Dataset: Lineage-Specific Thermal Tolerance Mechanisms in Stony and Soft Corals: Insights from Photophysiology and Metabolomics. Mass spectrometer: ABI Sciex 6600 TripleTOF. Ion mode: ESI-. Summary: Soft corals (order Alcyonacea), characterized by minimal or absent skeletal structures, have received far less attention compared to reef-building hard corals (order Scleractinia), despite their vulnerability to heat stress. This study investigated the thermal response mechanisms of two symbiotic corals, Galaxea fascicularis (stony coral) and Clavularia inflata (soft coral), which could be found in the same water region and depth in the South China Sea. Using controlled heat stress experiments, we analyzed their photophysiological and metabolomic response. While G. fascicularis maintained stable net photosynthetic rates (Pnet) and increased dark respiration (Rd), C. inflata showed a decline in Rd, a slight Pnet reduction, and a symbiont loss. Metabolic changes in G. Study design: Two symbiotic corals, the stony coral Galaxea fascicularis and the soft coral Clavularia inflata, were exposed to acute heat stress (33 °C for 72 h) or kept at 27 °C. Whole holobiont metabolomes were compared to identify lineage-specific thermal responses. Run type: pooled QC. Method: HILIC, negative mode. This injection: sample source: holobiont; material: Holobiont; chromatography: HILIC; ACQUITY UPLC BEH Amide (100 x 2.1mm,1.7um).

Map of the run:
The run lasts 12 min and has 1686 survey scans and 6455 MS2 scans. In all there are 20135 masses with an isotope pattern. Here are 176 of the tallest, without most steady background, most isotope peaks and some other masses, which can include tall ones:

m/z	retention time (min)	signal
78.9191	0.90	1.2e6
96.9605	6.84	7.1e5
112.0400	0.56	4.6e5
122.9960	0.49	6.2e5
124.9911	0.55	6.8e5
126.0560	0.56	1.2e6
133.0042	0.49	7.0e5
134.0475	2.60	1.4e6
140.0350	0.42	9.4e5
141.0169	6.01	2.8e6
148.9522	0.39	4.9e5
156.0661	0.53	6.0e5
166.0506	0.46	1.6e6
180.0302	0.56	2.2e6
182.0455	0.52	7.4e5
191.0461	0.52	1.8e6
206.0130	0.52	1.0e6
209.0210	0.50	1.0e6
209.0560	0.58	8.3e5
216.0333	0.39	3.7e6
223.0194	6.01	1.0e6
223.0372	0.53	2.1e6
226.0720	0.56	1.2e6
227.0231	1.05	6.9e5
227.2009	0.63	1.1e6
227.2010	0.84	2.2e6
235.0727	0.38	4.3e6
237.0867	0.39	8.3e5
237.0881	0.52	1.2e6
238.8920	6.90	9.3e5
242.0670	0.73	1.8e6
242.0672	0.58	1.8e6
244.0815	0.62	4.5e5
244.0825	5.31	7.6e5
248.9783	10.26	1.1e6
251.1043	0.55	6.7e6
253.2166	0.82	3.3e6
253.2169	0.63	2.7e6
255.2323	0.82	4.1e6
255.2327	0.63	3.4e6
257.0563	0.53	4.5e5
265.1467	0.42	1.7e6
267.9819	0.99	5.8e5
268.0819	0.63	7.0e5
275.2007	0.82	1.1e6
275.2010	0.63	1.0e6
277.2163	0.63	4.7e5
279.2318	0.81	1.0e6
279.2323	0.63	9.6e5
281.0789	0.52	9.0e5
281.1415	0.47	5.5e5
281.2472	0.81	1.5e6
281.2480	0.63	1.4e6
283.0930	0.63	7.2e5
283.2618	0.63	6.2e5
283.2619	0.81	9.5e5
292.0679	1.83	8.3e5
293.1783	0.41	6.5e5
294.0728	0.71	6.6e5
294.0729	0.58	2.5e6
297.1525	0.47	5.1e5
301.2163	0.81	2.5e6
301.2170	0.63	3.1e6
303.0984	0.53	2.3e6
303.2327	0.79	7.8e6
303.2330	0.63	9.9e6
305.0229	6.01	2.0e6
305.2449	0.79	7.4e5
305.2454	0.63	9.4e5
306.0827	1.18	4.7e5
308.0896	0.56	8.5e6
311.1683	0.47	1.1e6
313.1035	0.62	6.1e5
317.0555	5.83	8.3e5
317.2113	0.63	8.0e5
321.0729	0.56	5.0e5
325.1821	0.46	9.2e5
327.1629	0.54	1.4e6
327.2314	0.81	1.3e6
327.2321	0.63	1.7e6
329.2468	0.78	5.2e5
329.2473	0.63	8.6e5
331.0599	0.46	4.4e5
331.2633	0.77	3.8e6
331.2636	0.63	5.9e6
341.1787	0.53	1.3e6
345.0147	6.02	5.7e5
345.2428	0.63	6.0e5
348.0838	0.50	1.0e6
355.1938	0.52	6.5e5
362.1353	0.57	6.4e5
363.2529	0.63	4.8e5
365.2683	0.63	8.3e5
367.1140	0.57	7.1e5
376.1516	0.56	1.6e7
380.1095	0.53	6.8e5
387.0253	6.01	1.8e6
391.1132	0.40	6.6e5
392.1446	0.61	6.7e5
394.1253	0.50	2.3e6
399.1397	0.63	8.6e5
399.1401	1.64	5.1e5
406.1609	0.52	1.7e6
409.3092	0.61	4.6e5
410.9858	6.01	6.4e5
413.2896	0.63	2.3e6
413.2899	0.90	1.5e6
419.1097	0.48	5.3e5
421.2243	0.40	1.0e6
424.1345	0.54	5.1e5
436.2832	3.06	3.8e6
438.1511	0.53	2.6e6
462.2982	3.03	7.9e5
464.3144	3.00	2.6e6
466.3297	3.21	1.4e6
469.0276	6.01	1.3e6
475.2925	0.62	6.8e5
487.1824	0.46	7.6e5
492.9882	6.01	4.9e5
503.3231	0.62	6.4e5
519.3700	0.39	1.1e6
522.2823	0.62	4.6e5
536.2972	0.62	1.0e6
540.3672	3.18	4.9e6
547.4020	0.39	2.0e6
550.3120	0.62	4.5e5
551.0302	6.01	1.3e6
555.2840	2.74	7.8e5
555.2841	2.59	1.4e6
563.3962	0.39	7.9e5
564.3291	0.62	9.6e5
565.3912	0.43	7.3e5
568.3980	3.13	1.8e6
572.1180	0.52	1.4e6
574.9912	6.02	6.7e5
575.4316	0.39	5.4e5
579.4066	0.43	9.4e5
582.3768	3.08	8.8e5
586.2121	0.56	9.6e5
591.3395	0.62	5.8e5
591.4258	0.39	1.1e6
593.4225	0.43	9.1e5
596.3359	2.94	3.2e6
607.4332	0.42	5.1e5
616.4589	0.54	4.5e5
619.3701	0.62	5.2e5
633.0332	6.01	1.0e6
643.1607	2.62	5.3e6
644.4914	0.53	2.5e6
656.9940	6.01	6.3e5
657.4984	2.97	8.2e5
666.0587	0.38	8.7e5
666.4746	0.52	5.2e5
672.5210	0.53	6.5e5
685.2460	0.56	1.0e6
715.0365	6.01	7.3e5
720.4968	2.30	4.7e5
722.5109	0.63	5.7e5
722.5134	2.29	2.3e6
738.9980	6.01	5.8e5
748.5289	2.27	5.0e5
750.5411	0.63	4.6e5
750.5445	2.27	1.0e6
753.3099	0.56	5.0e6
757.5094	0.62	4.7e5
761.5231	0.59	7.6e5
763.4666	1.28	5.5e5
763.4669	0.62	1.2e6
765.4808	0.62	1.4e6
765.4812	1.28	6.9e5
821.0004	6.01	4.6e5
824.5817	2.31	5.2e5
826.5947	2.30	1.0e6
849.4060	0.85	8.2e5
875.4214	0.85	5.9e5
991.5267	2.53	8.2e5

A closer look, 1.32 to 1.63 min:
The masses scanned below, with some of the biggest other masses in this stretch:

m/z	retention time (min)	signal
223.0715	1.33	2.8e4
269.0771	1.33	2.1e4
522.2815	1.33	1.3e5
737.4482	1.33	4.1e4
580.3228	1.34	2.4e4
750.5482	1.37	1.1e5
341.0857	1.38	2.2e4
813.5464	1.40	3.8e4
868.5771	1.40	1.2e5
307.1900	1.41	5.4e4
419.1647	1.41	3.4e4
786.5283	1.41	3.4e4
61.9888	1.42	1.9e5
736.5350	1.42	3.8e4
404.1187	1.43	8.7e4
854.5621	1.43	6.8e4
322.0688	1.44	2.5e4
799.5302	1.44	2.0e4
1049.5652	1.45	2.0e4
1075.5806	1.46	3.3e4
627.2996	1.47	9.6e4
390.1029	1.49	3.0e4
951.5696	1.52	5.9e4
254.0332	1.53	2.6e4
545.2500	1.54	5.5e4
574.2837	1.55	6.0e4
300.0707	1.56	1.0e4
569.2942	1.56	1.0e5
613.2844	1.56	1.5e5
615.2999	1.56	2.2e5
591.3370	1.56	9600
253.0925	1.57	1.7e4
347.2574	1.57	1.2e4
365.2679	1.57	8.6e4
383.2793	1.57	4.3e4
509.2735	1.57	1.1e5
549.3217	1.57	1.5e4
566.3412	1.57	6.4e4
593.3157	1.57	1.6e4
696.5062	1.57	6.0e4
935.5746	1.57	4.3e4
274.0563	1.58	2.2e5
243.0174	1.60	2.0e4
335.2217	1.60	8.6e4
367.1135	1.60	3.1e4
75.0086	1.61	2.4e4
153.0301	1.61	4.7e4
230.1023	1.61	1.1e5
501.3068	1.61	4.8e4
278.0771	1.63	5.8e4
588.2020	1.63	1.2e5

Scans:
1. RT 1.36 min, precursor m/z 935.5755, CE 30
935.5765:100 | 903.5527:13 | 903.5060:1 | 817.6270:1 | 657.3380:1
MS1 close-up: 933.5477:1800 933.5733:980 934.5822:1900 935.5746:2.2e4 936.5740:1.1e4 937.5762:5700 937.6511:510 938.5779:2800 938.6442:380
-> The ion is C48H89O13P2-. Estimated probability 0.93.
Peaks:
  m/z 903.5527 C47H85O12P2- (CH4O lost)
  m/z 935.5765 precursor
Candidates for C48H90O13P2 [M-H]-, with the chance of each:
  CCCCCC=CCC=CCC=CCCCCC(=O)OCC(COP(=O)(O)OCC(O)COP(=O)(O)O)OC(=O)CCCCCCCCCCCCCCCCCCCCCCC, p=22%
  CCCCCC=CCC=CCC=CCCCCC(=O)OC(COC(=O)CCCCCCCCCCCCCCCCCCCCCCC)COP(=O)(O)OCC(O)COP(=O)(O)O, p=6%
  CCCCCC=CCC=CCC=CCCCCCCCCC(=O)OCC(COP(=O)(O)OCC(O)COP(=O)(O)O)OC(=O)CCCCCCCCCCCCCCCCCCC, p=3%
  not listed, p=69%

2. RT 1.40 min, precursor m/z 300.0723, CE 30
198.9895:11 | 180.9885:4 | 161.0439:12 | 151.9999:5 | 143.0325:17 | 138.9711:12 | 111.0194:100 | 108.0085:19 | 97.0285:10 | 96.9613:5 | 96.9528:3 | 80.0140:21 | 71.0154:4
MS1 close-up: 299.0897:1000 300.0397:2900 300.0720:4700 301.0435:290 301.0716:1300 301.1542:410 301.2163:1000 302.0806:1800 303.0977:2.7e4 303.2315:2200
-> Best ion formula, uncertain: C12H14NO8-. This ion alone may not settle the call. Much of the strong signal is not assigned to this ion.

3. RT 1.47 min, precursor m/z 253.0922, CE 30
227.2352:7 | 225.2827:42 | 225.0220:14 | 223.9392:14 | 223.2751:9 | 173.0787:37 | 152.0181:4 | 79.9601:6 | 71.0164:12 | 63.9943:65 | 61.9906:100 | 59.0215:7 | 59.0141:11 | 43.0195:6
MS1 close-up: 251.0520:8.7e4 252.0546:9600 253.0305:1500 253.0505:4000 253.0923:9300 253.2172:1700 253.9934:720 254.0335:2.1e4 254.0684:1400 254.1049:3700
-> By mass alone: 59.0141 C2H3O2-, 43.0195 C2H3O-.

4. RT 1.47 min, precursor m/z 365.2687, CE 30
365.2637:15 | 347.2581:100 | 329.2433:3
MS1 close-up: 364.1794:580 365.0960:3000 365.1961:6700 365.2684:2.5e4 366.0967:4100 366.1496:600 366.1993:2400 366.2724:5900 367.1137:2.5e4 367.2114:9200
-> Likely formula C22H38O4 ([M-H]-, ion C22H37O4-). Estimated probability 0.98.
Peaks:
  m/z 347.2581 C22H35O3- (H2O lost)

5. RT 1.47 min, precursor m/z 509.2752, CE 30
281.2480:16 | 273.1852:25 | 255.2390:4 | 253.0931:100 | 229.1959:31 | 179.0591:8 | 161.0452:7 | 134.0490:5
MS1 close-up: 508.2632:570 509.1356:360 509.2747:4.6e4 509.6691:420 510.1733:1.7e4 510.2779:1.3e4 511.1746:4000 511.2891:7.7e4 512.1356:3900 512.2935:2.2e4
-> Likely the lipid MGMG 18:5 (C27H42O9, [M-H]-). Estimated probability 0.80.
Peaks:
  m/z 161.0452 C6H9O5-
  m/z 229.1959 C17H25-
  m/z 253.0931 C9H17O8-
  m/z 273.1852 C18H25O2-
  m/z 281.2480 C18H33O2-

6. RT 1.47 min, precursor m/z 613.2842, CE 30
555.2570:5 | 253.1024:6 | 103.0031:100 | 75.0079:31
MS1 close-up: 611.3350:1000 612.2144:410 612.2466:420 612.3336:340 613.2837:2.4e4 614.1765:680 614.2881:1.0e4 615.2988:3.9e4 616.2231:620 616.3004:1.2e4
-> By mass alone: 103.0031 C3H3O4-, 75.0079 C2H3O3-.

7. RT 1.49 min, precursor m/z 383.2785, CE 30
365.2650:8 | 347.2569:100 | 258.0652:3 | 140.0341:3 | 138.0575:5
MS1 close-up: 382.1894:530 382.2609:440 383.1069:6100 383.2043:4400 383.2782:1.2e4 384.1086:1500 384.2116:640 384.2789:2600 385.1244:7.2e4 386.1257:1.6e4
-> Likely formula C22H40O5 ([M-H]-, ion C22H39O5-). Estimated probability 0.89. Class: Fatty Acyls. This scan alone may not settle the call.
Peaks:
  m/z 347.2569 C22H35O3- (2 H2O lost)
Candidates for C22H40O5 [M-H]-, with the chance of each:
  CCCCC(C)(O)CC=CC1C(O)CC(=O)C1CCCCCCC(O)CO, p=8%
  CCCCC(C)CC(O)CCC1C(O)CC(=O)C1CCCCCCC(=O)O (in silico), p=3%
  not listed, p=89%

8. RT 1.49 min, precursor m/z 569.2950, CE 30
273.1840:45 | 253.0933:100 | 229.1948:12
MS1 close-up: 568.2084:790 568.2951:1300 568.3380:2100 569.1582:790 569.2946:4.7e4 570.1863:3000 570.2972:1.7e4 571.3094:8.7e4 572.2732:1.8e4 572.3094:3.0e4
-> Comes out with scan 5, and together they fit one molecule, C27H42O9, as [M-H]- there and [M+CH3COO]- here. Tentatively the lipid MGMG 18:5 (C27H42O9, [M+CH3COO]-). Estimated probability 0.57.
Peaks:
  m/z 229.1948 C17H25-
  m/z 253.0933 C9H17O8-
  m/z 273.1840 C18H25O2-

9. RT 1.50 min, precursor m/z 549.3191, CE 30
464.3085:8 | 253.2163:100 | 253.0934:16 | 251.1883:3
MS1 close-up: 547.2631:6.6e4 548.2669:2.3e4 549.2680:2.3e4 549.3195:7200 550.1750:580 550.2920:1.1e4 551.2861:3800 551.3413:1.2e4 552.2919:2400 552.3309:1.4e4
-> Ranked ion formulas (unconfirmed): C26H49N2O8S- 0.09. The spectrum may be mixed.

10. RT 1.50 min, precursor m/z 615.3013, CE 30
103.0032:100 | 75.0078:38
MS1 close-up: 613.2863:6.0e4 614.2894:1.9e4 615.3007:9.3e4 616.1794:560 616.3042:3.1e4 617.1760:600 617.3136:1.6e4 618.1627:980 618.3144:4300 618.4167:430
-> By mass alone: 103.0032 C3H3O4-, 75.0078 C2H3O3-.

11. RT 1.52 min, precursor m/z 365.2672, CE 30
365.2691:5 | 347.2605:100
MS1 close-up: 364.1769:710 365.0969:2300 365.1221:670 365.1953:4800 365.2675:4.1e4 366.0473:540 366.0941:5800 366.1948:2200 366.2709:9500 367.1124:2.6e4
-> Best ion formula, uncertain: C22H37O4-. Estimated probability 0.79.
Peaks:
  m/z 347.2605 C22H35O3- (H2O lost)
  m/z 365.2691 precursor

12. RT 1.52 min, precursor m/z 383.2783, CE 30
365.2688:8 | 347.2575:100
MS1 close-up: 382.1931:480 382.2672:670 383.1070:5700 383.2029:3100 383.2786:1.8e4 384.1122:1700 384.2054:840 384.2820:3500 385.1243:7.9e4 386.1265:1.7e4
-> Likely formula C22H40O5 ([M-H]-, ion C22H39O5-). Estimated probability 0.92. Class: Fatty Acyls.
Peaks:
  m/z 347.2575 C22H35O3- (2 H2O lost)
  m/z 365.2688 C22H37O4- (H2O lost)
Candidates for C22H40O5 [M-H]-, with the chance of each:
  CCCCC(C)(O)CC=CC1C(O)CC(=O)C1CCCCCCC(O)CO, p=7%
  CCCCC(C)CC(O)CCC1C(O)CC(=O)C1CCCCCCC(=O)O (in silico), p=4%
  not listed, p=89%

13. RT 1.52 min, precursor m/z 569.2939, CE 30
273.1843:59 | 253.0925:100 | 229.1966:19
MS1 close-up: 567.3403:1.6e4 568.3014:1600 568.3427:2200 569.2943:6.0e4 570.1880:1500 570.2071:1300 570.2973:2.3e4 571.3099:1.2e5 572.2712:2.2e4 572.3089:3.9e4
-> Comes out with scan 5, and the two masses fit one molecule, C27H42O9, as [M-H]- there and [M+CH3COO]- here. Tentatively the lipid MGMG 18:5 (C27H42O9, [M+CH3COO]-). Estimated probability 0.57.
Peaks:
  m/z 229.1966 C17H25-
  m/z 253.0925 C9H17O8-
  m/z 273.1843 C18H25O2-

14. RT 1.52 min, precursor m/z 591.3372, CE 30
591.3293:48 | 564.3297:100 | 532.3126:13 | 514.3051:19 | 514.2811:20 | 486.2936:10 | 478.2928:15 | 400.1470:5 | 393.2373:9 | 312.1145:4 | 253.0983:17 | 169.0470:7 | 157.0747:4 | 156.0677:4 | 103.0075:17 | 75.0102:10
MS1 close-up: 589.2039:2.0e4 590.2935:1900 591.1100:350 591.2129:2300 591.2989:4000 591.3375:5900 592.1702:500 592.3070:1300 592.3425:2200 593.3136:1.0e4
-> Losses from the precursor: HCN to 564.3297. By mass alone: 75.0102 C2H3O3-. The spectrum may be mixed.

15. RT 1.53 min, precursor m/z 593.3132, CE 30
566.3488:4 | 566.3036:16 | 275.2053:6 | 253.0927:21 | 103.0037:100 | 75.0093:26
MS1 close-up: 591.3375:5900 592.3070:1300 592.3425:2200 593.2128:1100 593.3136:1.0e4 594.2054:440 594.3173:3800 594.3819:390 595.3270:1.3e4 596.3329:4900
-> Losses from the precursor: HCN to 566.3036. By mass alone: 103.0037 C3H3O4-, 75.0093 C2H3O3-.

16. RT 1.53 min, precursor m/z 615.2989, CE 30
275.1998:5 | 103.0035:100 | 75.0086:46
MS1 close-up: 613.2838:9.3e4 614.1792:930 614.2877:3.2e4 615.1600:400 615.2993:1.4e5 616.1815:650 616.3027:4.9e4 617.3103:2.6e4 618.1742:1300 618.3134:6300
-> By mass alone: 103.0035 C3H3O4-, 75.0086 C2H3O3-. Ranked ion formulas (unconfirmed): C30H47O13- 0.46.

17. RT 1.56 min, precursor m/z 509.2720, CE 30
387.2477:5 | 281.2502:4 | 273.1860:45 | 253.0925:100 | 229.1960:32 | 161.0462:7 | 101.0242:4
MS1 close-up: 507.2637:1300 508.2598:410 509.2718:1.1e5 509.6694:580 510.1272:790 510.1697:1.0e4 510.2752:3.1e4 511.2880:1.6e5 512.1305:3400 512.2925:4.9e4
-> Likely the lipid MGMG 18:5 (C27H42O9, [M-H]-). Estimated probability 0.80.
Peaks:
  m/z 161.0462 C6H9O5-
  m/z 229.1960 C17H25-
  m/z 253.0925 C9H17O8-
  m/z 273.1860 C18H25O2-

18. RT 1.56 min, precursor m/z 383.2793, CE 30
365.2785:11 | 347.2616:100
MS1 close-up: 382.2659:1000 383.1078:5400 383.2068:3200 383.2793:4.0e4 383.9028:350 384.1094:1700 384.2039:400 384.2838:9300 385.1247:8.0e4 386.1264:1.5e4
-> The ion is C22H39O5-. Estimated probability 0.94. Class: Fatty Acyls.
Peaks:
  m/z 347.2616 C22H35O3- (2 H2O lost)
Candidates for C22H40O5 [M-H]-, with the chance of each:
  17,20-dimethyl Prostaglandin F1-alpha, CCCCC(C)CC(O)C=CC1C(O)CC(O)C1CCCCCCC(=O)O, p=10%
  CCCCCC(O)CCC1C(O)CC(=O)C1CCCCCCCCC(=O)O (in silico), p=7%
  not listed, p=83%

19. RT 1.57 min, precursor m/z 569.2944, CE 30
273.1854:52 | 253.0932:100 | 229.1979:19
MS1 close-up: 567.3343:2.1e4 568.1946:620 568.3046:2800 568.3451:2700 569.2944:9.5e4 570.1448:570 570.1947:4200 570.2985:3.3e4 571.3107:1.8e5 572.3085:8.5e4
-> Elutes with scan 5, and the two masses fit one molecule, C27H42O9, as [M-H]- there and [M+CH3COO]- here. Tentatively the lipid MGMG 18:5 (C27H42O9, [M+CH3COO]-). Estimated probability 0.57.
Peaks:
  m/z 229.1979 C17H25-
  m/z 253.0932 C9H17O8-
  m/z 273.1854 C18H25O2-

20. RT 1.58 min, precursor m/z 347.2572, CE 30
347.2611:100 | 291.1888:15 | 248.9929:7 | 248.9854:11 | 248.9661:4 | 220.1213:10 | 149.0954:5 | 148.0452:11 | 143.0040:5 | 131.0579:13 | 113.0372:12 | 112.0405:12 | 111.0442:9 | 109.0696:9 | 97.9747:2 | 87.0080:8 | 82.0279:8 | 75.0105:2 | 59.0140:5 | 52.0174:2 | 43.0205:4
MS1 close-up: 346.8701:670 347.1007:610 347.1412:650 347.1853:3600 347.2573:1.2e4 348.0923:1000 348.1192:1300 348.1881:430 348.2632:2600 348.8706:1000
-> The ion is C22H35O3-. This scan alone may not settle the call.

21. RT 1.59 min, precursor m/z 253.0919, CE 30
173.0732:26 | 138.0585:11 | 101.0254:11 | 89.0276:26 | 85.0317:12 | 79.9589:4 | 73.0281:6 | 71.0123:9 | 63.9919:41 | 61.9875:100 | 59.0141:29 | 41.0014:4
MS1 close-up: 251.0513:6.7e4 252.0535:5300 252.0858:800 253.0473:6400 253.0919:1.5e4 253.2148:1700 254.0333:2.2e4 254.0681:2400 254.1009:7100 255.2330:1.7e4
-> By mass alone: 73.0281 C3H5O2-, 59.0141 C2H3O2-.

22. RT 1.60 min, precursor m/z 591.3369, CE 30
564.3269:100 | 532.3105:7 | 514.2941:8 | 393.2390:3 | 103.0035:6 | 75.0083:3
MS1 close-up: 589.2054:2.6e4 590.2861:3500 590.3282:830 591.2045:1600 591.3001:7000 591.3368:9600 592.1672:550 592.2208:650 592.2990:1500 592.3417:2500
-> Losses from the precursor: HCN to 564.3269. By mass alone: 103.0035 C3H3O4-.

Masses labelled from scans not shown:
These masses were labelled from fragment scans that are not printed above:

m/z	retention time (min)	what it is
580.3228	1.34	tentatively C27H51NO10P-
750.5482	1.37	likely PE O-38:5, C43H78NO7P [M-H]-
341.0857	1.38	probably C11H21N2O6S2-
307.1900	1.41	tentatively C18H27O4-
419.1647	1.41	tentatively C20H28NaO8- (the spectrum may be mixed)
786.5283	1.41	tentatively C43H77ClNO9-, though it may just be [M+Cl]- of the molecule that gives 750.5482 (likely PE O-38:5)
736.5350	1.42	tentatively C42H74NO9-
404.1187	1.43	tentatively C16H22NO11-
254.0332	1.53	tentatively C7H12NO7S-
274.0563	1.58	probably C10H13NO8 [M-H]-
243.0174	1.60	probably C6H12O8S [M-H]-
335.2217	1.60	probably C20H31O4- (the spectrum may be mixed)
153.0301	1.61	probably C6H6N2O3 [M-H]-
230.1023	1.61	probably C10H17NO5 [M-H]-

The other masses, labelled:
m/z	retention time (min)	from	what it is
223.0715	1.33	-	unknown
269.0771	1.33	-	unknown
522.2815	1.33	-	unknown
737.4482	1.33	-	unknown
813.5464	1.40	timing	probably [M+NO3]- of the molecule that gives 750.5482 (likely PE O-38:5)
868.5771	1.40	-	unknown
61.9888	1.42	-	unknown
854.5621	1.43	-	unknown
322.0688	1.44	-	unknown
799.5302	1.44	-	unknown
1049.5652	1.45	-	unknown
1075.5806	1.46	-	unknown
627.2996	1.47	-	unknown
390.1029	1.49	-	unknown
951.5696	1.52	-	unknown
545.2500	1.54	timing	probably [M+Cl]- of the molecule that gives 509.2735 (likely MGMG 18:5)
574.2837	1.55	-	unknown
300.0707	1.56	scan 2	tentatively C12H14NO8- (the spectrum may be mixed)
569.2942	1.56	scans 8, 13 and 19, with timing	probably [M+CH3COO]- of the molecule that gives 509.2735 (likely MGMG 18:5)
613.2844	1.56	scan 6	unknown
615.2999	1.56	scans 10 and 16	unknown
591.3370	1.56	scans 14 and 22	unknown
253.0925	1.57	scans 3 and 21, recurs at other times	unknown (perhaps background, or a peak's tail)
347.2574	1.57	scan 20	probably C22H35O3-
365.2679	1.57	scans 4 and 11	probably C22H38O4 [M-H]-
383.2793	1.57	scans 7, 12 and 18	probably C22H40O5 [M-H]-
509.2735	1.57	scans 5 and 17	likely MGMG 18:5, C27H42O9 [M-H]-
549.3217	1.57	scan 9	unknown
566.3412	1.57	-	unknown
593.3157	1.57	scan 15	unknown
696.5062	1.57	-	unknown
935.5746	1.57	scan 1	C48H89O13P2-
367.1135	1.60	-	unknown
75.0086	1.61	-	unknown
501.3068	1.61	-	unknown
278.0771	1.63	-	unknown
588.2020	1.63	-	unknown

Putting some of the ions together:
- At 1.37 min, 2 masses probably come from one molecule, likely PE O-38:5 (C43H78NO7P): 750.5482 [M-H]- and 813.5464 [M+NO3]-.
- At 1.57 min, 3 masses probably come from one molecule, likely MGMG 18:5 (C27H42O9): 509.2735 [M-H]-, 569.2942 [M+CH3COO]- and 545.2500 [M+Cl]-.